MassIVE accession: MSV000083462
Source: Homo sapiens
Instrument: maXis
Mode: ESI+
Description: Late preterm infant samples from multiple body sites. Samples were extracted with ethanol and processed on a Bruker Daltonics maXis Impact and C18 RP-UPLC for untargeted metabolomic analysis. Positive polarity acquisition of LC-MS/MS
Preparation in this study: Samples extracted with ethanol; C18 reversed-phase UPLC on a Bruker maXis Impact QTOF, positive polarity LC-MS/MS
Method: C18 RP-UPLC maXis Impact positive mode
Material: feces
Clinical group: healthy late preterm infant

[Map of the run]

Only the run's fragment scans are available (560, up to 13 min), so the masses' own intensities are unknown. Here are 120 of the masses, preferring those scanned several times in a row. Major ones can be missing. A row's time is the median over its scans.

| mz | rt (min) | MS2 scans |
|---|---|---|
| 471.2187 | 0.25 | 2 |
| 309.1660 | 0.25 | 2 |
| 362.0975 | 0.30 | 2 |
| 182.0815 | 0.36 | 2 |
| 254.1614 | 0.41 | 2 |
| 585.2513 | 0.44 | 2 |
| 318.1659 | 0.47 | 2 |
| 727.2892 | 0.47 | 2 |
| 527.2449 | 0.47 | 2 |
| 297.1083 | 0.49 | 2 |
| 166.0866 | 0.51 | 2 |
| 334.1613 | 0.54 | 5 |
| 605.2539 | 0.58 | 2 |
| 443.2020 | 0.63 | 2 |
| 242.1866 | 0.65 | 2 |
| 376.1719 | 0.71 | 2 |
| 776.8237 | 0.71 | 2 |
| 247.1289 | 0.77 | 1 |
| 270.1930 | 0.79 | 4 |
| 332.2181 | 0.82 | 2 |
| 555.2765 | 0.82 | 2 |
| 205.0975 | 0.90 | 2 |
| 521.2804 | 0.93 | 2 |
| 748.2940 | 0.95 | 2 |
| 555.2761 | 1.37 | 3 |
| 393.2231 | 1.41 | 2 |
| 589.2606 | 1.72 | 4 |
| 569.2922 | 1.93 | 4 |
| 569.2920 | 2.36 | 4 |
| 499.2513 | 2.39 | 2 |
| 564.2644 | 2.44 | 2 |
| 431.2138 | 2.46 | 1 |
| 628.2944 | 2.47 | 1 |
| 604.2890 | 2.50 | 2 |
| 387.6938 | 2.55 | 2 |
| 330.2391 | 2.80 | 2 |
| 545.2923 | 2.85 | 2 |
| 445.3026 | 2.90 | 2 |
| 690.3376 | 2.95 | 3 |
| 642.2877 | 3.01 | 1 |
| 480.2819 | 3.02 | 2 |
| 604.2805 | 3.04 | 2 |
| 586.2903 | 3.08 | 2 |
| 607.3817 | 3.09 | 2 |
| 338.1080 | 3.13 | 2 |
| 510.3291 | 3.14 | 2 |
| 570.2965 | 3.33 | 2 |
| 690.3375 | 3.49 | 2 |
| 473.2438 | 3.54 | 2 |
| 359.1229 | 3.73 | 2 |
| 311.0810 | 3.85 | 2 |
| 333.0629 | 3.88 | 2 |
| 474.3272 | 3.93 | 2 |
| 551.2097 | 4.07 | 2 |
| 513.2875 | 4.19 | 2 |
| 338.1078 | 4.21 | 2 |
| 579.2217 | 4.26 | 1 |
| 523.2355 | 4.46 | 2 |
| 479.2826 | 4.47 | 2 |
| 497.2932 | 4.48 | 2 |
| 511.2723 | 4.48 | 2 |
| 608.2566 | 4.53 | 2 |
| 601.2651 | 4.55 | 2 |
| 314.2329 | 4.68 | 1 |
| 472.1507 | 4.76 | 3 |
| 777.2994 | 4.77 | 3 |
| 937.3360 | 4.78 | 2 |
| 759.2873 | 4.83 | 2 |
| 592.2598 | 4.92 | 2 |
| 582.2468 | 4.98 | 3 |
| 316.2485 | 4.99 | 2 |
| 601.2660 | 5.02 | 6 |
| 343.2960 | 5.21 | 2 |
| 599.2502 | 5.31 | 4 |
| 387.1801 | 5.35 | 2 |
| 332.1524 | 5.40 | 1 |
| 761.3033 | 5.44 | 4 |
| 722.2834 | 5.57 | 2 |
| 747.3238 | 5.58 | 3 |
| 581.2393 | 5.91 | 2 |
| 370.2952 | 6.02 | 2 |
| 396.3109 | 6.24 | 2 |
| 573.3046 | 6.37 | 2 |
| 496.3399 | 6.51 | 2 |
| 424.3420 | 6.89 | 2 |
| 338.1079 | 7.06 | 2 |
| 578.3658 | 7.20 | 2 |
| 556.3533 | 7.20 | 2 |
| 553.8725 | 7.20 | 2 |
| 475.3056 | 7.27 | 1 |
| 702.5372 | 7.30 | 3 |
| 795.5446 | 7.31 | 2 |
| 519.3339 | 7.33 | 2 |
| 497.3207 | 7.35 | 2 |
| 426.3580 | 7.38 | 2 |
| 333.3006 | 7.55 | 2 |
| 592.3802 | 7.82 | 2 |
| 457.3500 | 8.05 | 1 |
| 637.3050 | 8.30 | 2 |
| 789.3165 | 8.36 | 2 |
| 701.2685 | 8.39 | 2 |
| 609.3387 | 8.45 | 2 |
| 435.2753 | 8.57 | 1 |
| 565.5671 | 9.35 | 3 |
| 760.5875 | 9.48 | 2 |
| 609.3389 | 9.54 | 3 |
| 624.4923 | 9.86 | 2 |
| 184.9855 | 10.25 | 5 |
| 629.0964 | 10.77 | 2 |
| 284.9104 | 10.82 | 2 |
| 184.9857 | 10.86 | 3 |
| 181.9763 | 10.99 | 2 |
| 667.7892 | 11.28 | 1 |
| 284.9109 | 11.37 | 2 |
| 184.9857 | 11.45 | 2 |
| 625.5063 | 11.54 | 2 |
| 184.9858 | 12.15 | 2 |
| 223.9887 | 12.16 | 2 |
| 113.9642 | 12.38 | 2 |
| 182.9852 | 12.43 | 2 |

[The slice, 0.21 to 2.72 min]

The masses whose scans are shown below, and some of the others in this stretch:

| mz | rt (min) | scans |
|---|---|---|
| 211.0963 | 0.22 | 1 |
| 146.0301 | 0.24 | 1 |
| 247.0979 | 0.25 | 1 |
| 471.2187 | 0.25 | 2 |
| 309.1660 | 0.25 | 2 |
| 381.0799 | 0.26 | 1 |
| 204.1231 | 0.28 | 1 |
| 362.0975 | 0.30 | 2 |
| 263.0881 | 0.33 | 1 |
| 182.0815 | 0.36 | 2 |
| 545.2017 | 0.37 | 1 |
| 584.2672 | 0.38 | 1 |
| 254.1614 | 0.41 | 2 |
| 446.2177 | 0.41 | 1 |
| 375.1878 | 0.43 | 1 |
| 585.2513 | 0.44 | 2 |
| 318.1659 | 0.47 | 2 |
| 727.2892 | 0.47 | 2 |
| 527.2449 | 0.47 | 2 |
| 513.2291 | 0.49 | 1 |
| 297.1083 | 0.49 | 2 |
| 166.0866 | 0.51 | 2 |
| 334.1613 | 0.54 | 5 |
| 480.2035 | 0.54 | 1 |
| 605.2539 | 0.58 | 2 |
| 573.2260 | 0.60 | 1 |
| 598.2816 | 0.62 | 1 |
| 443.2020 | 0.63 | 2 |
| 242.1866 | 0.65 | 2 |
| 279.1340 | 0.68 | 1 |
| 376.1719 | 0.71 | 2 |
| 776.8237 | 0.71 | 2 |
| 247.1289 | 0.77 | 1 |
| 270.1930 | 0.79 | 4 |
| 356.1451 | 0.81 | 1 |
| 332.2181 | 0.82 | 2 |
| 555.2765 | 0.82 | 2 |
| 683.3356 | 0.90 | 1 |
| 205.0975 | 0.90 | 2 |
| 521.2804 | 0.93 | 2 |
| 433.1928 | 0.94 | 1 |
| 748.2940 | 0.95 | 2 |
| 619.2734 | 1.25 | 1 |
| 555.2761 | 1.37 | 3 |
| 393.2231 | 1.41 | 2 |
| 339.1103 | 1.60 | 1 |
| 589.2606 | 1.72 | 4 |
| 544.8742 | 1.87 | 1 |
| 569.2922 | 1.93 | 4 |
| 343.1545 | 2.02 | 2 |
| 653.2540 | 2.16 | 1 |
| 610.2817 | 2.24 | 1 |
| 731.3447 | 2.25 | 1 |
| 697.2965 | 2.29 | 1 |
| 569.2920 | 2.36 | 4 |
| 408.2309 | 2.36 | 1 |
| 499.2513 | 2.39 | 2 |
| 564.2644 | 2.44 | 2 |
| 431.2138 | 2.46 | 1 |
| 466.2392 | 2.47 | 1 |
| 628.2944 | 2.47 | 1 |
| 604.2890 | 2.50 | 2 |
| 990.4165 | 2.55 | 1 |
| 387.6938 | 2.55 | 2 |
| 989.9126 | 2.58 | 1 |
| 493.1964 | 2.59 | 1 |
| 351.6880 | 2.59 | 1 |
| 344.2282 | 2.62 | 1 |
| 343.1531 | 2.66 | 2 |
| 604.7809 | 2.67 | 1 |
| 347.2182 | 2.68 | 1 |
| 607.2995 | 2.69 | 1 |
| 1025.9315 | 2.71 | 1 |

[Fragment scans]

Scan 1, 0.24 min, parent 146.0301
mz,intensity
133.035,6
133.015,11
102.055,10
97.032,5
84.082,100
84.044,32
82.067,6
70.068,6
Fragments with one fitting formula: 82.067 C5H8N+.

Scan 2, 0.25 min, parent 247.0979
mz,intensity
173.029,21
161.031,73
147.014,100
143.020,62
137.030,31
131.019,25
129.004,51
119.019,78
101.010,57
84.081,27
Fragments with one fitting formula: 84.081 C5H10N+.

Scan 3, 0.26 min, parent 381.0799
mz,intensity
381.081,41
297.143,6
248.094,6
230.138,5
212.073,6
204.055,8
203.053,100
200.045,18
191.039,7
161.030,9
Candidate ion formulas, none certain: C13H21N2O7S2+, score 0.17.

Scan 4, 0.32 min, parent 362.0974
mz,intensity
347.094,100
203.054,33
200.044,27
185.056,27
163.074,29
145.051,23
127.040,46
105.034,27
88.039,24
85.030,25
Neutral losses: C6H10O5 to 200.044. Fragments with one fitting formula: 88.039 C3H6NO2+, 85.030 C4H5O2+.

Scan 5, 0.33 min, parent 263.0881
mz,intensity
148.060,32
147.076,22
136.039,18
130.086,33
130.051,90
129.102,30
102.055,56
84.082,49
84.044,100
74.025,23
Best ion formula, uncertain: C9H15N2O7+. Estimated probability 0.53. Likely class: Carboxylic acids and derivatives.
Peak assignments: m/z 148.060 C5H10NO4+ | m/z 147.076 C5H11N2O3+ | m/z 136.039 C7H6NO2+ | m/z 130.086 C6H12NO2+ | m/z 130.051 C5H8NO3+ | m/z 129.102 C6H13N2O+ | m/z 102.055 C4H8NO2+ | m/z 84.082 C5H10N+ | m/z 84.044 C4H6NO+ | m/z 74.025 C2H4NO2+
Chance of each structure for C9H14N2O7 [M+H]+: Asp-Glu, NC(CC(=O)O)C(=O)NC(CCC(=O)O)C(=O)O: 0.14 | beta-Asp-Glu, NC(CC(=O)NC(CCC(=O)O)C(=O)O)C(=O)O: 0.09 | Glutamylaspartate, NC(CCC(=O)NC(CC(=O)O)C(=O)O)C(=O)O: 0.07 | NC(CCC(=O)O)C(=O)NC(CC(=O)O)C(=O)O: 0.07 | other: 0.63

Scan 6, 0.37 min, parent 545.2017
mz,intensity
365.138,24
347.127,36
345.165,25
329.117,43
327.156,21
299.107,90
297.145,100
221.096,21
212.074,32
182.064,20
Neutral losses: C6H12O6 to 365.138, C12H20O10 to 221.096.

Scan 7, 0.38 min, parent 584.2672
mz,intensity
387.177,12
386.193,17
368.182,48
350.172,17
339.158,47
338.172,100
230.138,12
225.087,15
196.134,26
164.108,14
Unknown.

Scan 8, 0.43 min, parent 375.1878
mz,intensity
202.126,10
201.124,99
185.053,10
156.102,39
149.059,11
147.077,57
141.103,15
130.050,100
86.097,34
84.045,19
Tentatively Asp-Ile-Gln, CCC(C)C(NC(=O)C(N)CC(=O)O)C(=O)NC(CCC(N)=O)C(=O)O or a related isomer (C15H26N4O7, [M+H]+). Estimated probability 0.51. Likely class: Polypeptides.
Peak assignments: m/z 201.124 C9H17N2O3+ | m/z 156.102 C8H14NO2+ | m/z 149.059 C9H9O2+ | m/z 147.077 C5H11N2O3+ | m/z 141.103 C7H13N2O+ | m/z 130.050 C5H8NO3+ | m/z 86.097 C5H12N+ | m/z 84.045 C4H6NO+
Chance of each structure for C15H26N4O7 [M+H]+: Asp-Ile-Gln, CCC(C)C(NC(=O)C(N)CC(=O)O)C(=O)NC(CCC(N)=O)C(=O)O: 0.37 | other: 0.63

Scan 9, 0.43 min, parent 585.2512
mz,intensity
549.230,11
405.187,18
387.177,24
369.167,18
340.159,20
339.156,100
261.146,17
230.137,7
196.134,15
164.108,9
Candidate ion formulas, none certain: C23H41N2O15+, score 0.21. Neutral losses: 2 H2O to 549.230, C6H12O6 to 405.187, C12H20O10 to 261.146.

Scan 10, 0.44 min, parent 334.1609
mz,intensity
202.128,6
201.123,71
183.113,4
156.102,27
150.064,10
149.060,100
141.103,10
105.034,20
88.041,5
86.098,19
Ion C13H24N3O7+, likely [M+H]+ of C13H23N3O7; structure open. A better scan would help confirm this. Estimated probability 0.83.
Peak assignments: m/z 201.123 C9H17N2O3+ | m/z 183.113 C9H15N2O2+ | m/z 156.102 C8H14NO2+ | m/z 149.060 C9H9O2+ | m/z 141.103 C7H13N2O+ | m/z 105.034 C7H5O+ | m/z 88.041 C3H6NO2+ | m/z 86.098 C5H12N+

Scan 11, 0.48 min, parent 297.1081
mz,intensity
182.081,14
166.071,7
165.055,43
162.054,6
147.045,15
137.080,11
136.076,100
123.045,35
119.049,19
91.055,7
[M+H]+ of C13H16N2O6; best candidate, uncertain: NC(CC(=O)NC(Cc1ccc(O)cc1)C(=O)O)C(=O)O. Estimated probability 0.61.
Peak assignments: m/z 182.081 C9H12NO3+ | m/z 166.071 C5H12NO5+ | m/z 165.055 C9H9O3+ | m/z 162.054 C9H8NO2+ | m/z 147.045 C9H7O2+ | m/z 136.076 C8H10NO+ | m/z 123.045 C7H7O2+ | m/z 119.049 C8H7O+ | m/z 91.055 C7H7+
Chance of each structure for C13H16N2O6 [M+H]+: NC(CC(=O)NC(Cc1ccc(O)cc1)C(=O)O)C(=O)O: 0.61 | Aspartyltyrosine, NC(CC(=O)O)C(=O)NC(Cc1ccc(O)cc1)C(=O)O: 0.12 | NC(CC(=O)OC(=O)C(N)Cc1ccc(O)cc1)C(=O)O: 0.03 | other: 0.24

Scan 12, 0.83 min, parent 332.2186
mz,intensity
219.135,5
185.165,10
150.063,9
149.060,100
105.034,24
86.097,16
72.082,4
Ion C15H30N3O5+, likely [M+H]+ of C15H29N3O5; structure open. A better scan would help confirm this. Estimated probability 0.92.
Peak assignments: m/z 219.135 C9H19N2O4+ | m/z 185.165 C10H21N2O+ | m/z 149.060 C9H9O2+ | m/z 105.034 C7H5O+ | m/z 86.097 C5H12N+ | m/z 72.082 C4H10N+

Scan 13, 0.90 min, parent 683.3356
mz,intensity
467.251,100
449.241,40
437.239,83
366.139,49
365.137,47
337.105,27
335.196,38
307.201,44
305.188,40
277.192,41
Candidate ion formulas, none certain: C40H47N2O8+, score 0.15.

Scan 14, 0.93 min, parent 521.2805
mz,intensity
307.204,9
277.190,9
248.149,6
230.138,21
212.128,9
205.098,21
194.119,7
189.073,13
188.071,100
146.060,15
Ion C22H41N4O10+, likely [M+H]+ of C22H40N4O10; structure open. Estimated probability 0.85. Likely class: Carboxylic acids and derivatives. A better scan would help confirm this.
Peak assignments: m/z 307.204 C17H27N2O3+ | m/z 248.149 C11H22NO5+ | m/z 230.138 C11H20NO4+ | m/z 212.128 C11H18NO3+ | m/z 205.098 C11H13N2O2+ | m/z 194.119 C11H16NO2+ | m/z 188.071 C11H10NO2+ | m/z 146.060 C9H8NO+

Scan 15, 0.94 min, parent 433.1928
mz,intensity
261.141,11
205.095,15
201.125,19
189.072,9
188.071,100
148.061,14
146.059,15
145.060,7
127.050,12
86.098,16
Ion C17H29N4O9+, likely [M+H]+ of C17H28N4O9; structure open. A better scan would help confirm this. Estimated probability 0.82.
Peak assignments: m/z 201.125 C9H17N2O3+ | m/z 188.071 C11H10NO2+ | m/z 148.061 C5H10NO4+ | m/z 145.060 C5H9N2O3+ | m/z 127.050 C5H7N2O2+ | m/z 86.098 C5H12N+
Chance of each structure for C17H28N4O9 [M+H]+: CC(C)CC(NC(=O)C(CC(=O)O)NC(=O)CN)C(=O)NC(CCC(=O)O)C(=O)O (in silico): 0.12 | other: 0.88

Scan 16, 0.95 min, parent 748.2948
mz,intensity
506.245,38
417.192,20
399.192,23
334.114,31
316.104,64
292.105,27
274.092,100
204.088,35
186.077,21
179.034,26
Candidate ion formulas, none certain: C40H46NO13+, score 0.09.

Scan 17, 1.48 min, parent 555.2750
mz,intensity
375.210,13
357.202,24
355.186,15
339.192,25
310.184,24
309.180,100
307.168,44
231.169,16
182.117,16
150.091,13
Candidate ion formulas, none certain: C27H43N2O8S+, score 0.10. Neutral losses: C6H12O6 to 375.210, C12H20O10 to 231.169.

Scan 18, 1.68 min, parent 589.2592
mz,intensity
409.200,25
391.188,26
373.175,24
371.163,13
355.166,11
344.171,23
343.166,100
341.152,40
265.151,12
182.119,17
Neutral losses: C6H12O6 to 409.200, C12H20O10 to 265.151.

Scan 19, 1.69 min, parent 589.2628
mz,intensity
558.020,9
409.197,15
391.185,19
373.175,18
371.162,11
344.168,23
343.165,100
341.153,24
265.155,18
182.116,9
Best ion formula, uncertain: C26H41N2O13+. Estimated probability 0.65.
Peak assignments: m/z 409.197 C20H29N2O7+ | m/z 341.153 C12H25N2O9+ | m/z 265.155 C14H21N2O3+ | m/z 182.116 C10H16NO2+

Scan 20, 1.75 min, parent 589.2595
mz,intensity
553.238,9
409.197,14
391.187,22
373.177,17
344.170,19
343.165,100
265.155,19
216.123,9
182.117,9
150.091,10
Best ion formula, uncertain: C26H41N2O13+. Estimated probability 0.65.
Peak assignments: m/z 553.238 C26H37N2O11+ (2 H2O lost) | m/z 409.197 C20H29N2O7+ | m/z 265.155 C14H21N2O3+ | m/z 216.123 C10H18NO4+ | m/z 182.117 C10H16NO2+ | m/z 150.091 C9H12NO+

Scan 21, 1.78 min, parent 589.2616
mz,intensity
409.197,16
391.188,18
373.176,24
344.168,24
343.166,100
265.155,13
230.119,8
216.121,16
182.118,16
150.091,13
Best ion formula, uncertain: C26H41N2O13+. Estimated probability 0.65.
Peak assignments: m/z 409.197 C20H29N2O7+ | m/z 265.155 C14H21N2O3+ | m/z 230.119 C14H16NO2+ | m/z 216.121 C10H18NO4+ | m/z 182.118 C10H16NO2+ | m/z 150.091 C9H12NO+

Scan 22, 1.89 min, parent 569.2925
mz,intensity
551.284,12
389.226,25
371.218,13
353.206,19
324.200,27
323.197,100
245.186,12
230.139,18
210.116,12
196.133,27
Candidate ion formulas, none certain: C28H45N2O8S+, score 0.09. Neutral losses: H2O to 551.284, C6H12O6 to 389.226, C12H20O10 to 245.186.

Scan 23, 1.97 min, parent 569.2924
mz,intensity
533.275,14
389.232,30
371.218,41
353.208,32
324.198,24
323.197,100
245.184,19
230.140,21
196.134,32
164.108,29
Candidate ion formulas, none certain: C24H45N2O13+, score 0.18. Neutral losses: 2 H2O to 533.275, C6H12O6 to 389.232, C12H20O10 to 245.184.

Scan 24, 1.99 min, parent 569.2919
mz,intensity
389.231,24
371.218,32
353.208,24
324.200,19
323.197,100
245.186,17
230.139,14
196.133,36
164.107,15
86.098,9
Candidate ion formulas, none certain: C24H45N2O13+, score 0.26. Neutral losses: C6H12O6 to 389.231, C12H20O10 to 245.186. Fragments with one fitting formula: 86.098 C5H12N+.

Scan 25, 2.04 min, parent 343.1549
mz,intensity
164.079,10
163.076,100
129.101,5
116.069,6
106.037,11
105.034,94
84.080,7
[M+H]+ of C20H22O5; best candidate, uncertain: Di(propylene glycol) dibenzoate, CC(COCC(C)OC(=O)c1ccccc1)OC(=O)c1ccccc1. Estimated probability 0.60. Likely class: Benzene and substituted derivatives.
Peak assignments: m/z 163.076 C10H11O2+ | m/z 105.034 C7H5O+
Chance of each structure for C20H22O5 [M+H]+: Di(propylene glycol) dibenzoate, CC(COCC(C)OC(=O)c1ccccc1)OC(=O)c1ccccc1: 0.60 | 2-(2-benzoyloxypropoxy)propyl benzoate, CC(COC(=O)c1ccccc1)OCC(C)OC(=O)c1ccccc1: 0.11 | 3-(3-benzoyloxypropoxy)propyl benzoate, O=C(OCCCOCCCOC(=O)c1ccccc1)c1ccccc1: 0.10 | 2-(1-benzoyloxypropan-2-yloxy)propyl benzoate, CC(COC(=O)c1ccccc1)OC(C)COC(=O)c1ccccc1: 0.09 | other: 0.10

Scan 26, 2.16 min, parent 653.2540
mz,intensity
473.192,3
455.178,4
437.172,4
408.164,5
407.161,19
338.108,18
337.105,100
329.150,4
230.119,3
Candidate ion formulas, none certain: C30H41N2O14+, score 0.27; C25H41N4O16+, score 0.09.

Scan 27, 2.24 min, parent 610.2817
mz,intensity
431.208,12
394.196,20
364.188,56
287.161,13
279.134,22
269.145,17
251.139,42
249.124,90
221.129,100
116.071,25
Fragments with one fitting formula: 116.071 C5H10NO2+.

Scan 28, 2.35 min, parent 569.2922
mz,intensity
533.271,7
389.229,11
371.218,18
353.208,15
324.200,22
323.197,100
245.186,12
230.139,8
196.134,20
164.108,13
Candidate ion formulas, none certain: C24H45N2O13+, score 0.26. Neutral losses: C6H12O6 to 389.229, C12H20O10 to 245.186.

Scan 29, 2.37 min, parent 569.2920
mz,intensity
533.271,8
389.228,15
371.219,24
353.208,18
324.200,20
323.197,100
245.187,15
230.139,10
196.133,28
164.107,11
Candidate ion formulas, none certain: C24H45N2O13+, score 0.18. Neutral losses: C6H12O6 to 389.228, C12H20O10 to 245.187.

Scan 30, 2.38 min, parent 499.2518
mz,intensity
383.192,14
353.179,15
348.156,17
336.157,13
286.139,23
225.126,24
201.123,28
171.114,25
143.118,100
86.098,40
Fragments with one fitting formula: 86.098 C5H12N+.

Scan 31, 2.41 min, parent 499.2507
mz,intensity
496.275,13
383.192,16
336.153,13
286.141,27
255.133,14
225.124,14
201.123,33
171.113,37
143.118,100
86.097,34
Fragments with one fitting formula: 86.097 C5H12N+.

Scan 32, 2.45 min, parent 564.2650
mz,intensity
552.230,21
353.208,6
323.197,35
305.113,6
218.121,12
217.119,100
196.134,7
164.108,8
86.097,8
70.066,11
Fragments with one fitting formula: 86.097 C5H12N+, 70.066 C4H8N+.

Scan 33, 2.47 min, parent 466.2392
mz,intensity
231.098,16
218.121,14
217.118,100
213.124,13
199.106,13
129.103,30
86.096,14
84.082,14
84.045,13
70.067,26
Fragments with one fitting formula: 86.096 C5H12N+, 84.082 C5H10N+, 70.067 C4H8N+.

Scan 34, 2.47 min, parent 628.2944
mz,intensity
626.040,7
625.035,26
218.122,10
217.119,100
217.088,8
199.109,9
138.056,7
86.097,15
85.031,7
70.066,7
Fragments with one fitting formula: 86.097 C5H12N+, 85.031 C4H5O2+, 70.066 C4H8N+.

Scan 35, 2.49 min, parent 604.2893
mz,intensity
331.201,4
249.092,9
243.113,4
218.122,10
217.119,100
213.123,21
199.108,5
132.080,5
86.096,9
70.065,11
Fragments with one fitting formula: 86.096 C5H12N+, 70.065 C4H8N+.

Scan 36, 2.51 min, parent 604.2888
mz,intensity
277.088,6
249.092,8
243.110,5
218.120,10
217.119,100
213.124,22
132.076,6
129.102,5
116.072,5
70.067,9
Fragments with one fitting formula: 116.072 C5H10NO2+, 70.067 C4H8N+.

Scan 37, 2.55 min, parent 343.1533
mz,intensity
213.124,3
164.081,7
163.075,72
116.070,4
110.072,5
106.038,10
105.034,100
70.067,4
[M+H]+ of C20H22O5; best candidate, uncertain: Di(propylene glycol) dibenzoate, CC(COCC(C)OC(=O)c1ccccc1)OC(=O)c1ccccc1. Estimated probability 0.60. Likely class: Benzene and substituted derivatives.
Peak assignments: m/z 163.075 C10H11O2+ | m/z 105.034 C7H5O+
Chance of each structure for C20H22O5 [M+H]+: Di(propylene glycol) dibenzoate, CC(COCC(C)OC(=O)c1ccccc1)OC(=O)c1ccccc1: 0.60 | 2-(2-benzoyloxypropoxy)propyl benzoate, CC(COC(=O)c1ccccc1)OCC(C)OC(=O)c1ccccc1: 0.11 | 3-(3-benzoyloxypropoxy)propyl benzoate, O=C(OCCCOCCCOC(=O)c1ccccc1)c1ccccc1: 0.10 | 2-(1-benzoyloxypropan-2-yloxy)propyl benzoate, CC(COC(=O)c1ccccc1)OC(C)COC(=O)c1ccccc1: 0.09 | other: 0.10

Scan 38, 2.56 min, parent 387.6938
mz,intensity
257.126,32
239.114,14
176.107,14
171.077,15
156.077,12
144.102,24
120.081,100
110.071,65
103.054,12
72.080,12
Fragments with one fitting formula: 72.080 C4H10N+.

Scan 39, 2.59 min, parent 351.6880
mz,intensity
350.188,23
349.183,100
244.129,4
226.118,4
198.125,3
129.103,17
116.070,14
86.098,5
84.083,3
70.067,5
Fragments with one fitting formula: 116.070 C5H10NO2+, 70.067 C4H8N+.

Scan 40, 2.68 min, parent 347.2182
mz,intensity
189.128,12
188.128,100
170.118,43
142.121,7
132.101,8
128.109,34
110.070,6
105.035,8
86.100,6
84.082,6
Ion C16H31N2O6+, likely [M+H]+ of C16H30N2O6; structure open. Estimated probability 0.90. Likely class: Carboxylic acids and derivatives.
Peak assignments: m/z 189.128 C13H17O+ | m/z 188.128 C9H18NO3+ | m/z 170.118 C9H16NO2+ | m/z 142.121 C8H16NO+ | m/z 132.101 C6H14NO2+ | m/z 128.109 C7H14NO+ | m/z 105.035 C7H5O+ | m/z 84.082 C5H10N+

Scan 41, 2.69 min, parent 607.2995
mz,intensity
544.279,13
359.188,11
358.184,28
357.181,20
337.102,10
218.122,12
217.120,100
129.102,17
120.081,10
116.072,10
Fragments with one fitting formula: 116.072 C5H10NO2+.

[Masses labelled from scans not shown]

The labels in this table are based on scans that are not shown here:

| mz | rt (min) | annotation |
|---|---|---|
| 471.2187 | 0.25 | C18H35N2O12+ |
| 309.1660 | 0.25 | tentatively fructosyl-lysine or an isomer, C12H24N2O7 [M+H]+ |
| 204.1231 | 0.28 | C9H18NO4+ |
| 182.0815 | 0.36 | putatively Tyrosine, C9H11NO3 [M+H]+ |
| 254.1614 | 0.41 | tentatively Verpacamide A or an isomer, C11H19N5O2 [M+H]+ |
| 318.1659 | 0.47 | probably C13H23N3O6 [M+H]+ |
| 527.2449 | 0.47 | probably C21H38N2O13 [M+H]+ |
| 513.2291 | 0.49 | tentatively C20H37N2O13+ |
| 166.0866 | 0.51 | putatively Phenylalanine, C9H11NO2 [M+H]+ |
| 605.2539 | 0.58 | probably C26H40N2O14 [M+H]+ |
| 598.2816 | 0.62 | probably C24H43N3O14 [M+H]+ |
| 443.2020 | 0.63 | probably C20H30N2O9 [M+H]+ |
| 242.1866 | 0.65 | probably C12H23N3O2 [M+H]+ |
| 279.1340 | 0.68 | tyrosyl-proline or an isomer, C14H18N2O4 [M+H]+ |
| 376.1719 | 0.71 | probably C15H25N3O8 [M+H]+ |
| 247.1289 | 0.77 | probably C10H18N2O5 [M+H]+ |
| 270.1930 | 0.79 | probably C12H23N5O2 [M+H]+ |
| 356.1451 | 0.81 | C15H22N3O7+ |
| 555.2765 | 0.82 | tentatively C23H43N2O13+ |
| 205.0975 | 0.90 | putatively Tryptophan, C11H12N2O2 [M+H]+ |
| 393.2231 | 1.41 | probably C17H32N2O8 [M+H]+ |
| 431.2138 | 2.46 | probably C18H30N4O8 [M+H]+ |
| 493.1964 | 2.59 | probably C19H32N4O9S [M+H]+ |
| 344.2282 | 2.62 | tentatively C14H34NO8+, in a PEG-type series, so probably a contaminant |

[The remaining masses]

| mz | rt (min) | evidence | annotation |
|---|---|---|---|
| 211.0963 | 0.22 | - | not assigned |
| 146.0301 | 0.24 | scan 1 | not assigned |
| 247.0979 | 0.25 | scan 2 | not assigned |
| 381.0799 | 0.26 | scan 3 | not assigned |
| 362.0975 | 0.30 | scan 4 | not assigned |
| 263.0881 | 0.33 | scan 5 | tentatively C9H15N2O7+ |
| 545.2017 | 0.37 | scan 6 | not assigned |
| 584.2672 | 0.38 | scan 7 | not assigned |
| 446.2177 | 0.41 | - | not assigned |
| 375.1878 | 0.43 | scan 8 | tentatively Asp-Ile-Gln or an isomer, C15H26N4O7 [M+H]+ |
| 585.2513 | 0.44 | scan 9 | not assigned |
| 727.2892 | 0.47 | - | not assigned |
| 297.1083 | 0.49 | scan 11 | tentatively NC(CC(=O)NC(Cc1ccc(O)cc1)C(=O)O)C(=O)O, C13H16N2O6 [M+H]+ |
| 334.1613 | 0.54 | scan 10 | probably C13H23N3O7 [M+H]+ |
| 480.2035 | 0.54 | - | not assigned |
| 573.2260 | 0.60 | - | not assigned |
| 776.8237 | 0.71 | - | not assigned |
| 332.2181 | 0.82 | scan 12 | probably C15H29N3O5 [M+H]+ |
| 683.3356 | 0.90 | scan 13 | not assigned |
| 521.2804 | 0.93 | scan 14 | probably C22H40N4O10 [M+H]+ |
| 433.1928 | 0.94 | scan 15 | probably C17H28N4O9 [M+H]+ |
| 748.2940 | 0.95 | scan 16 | not assigned |
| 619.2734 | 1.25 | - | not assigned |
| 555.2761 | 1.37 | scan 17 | not assigned |
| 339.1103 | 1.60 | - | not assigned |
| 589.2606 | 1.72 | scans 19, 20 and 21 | tentatively C26H41N2O13+ |
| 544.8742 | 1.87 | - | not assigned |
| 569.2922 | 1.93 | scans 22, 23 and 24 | not assigned |
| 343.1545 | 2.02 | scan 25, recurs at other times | tentatively Di(propylene glycol) dibenzoate, C20H22O5 [M+H]+, usually a lab contaminant (perhaps background, or a peak's tail) |
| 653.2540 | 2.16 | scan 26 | not assigned |
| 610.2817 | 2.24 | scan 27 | not assigned |
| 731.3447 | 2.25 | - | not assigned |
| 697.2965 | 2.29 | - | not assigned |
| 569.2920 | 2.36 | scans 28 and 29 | not assigned |
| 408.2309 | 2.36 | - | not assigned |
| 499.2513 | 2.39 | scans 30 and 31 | not assigned |
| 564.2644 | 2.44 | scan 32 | not assigned |
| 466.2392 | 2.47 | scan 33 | not assigned |
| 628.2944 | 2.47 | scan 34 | not assigned |
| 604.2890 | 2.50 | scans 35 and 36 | not assigned |
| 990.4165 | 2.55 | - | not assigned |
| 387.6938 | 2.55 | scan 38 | not assigned |
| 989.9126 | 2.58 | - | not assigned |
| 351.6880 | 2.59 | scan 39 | not assigned |
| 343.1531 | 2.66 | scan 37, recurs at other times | tentatively Di(propylene glycol) dibenzoate, C20H22O5 [M+H]+, usually a lab contaminant (perhaps background, or a peak's tail) |
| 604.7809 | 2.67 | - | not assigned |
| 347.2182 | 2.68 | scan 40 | probably C16H30N2O6 [M+H]+ |
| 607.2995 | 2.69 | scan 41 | not assigned |
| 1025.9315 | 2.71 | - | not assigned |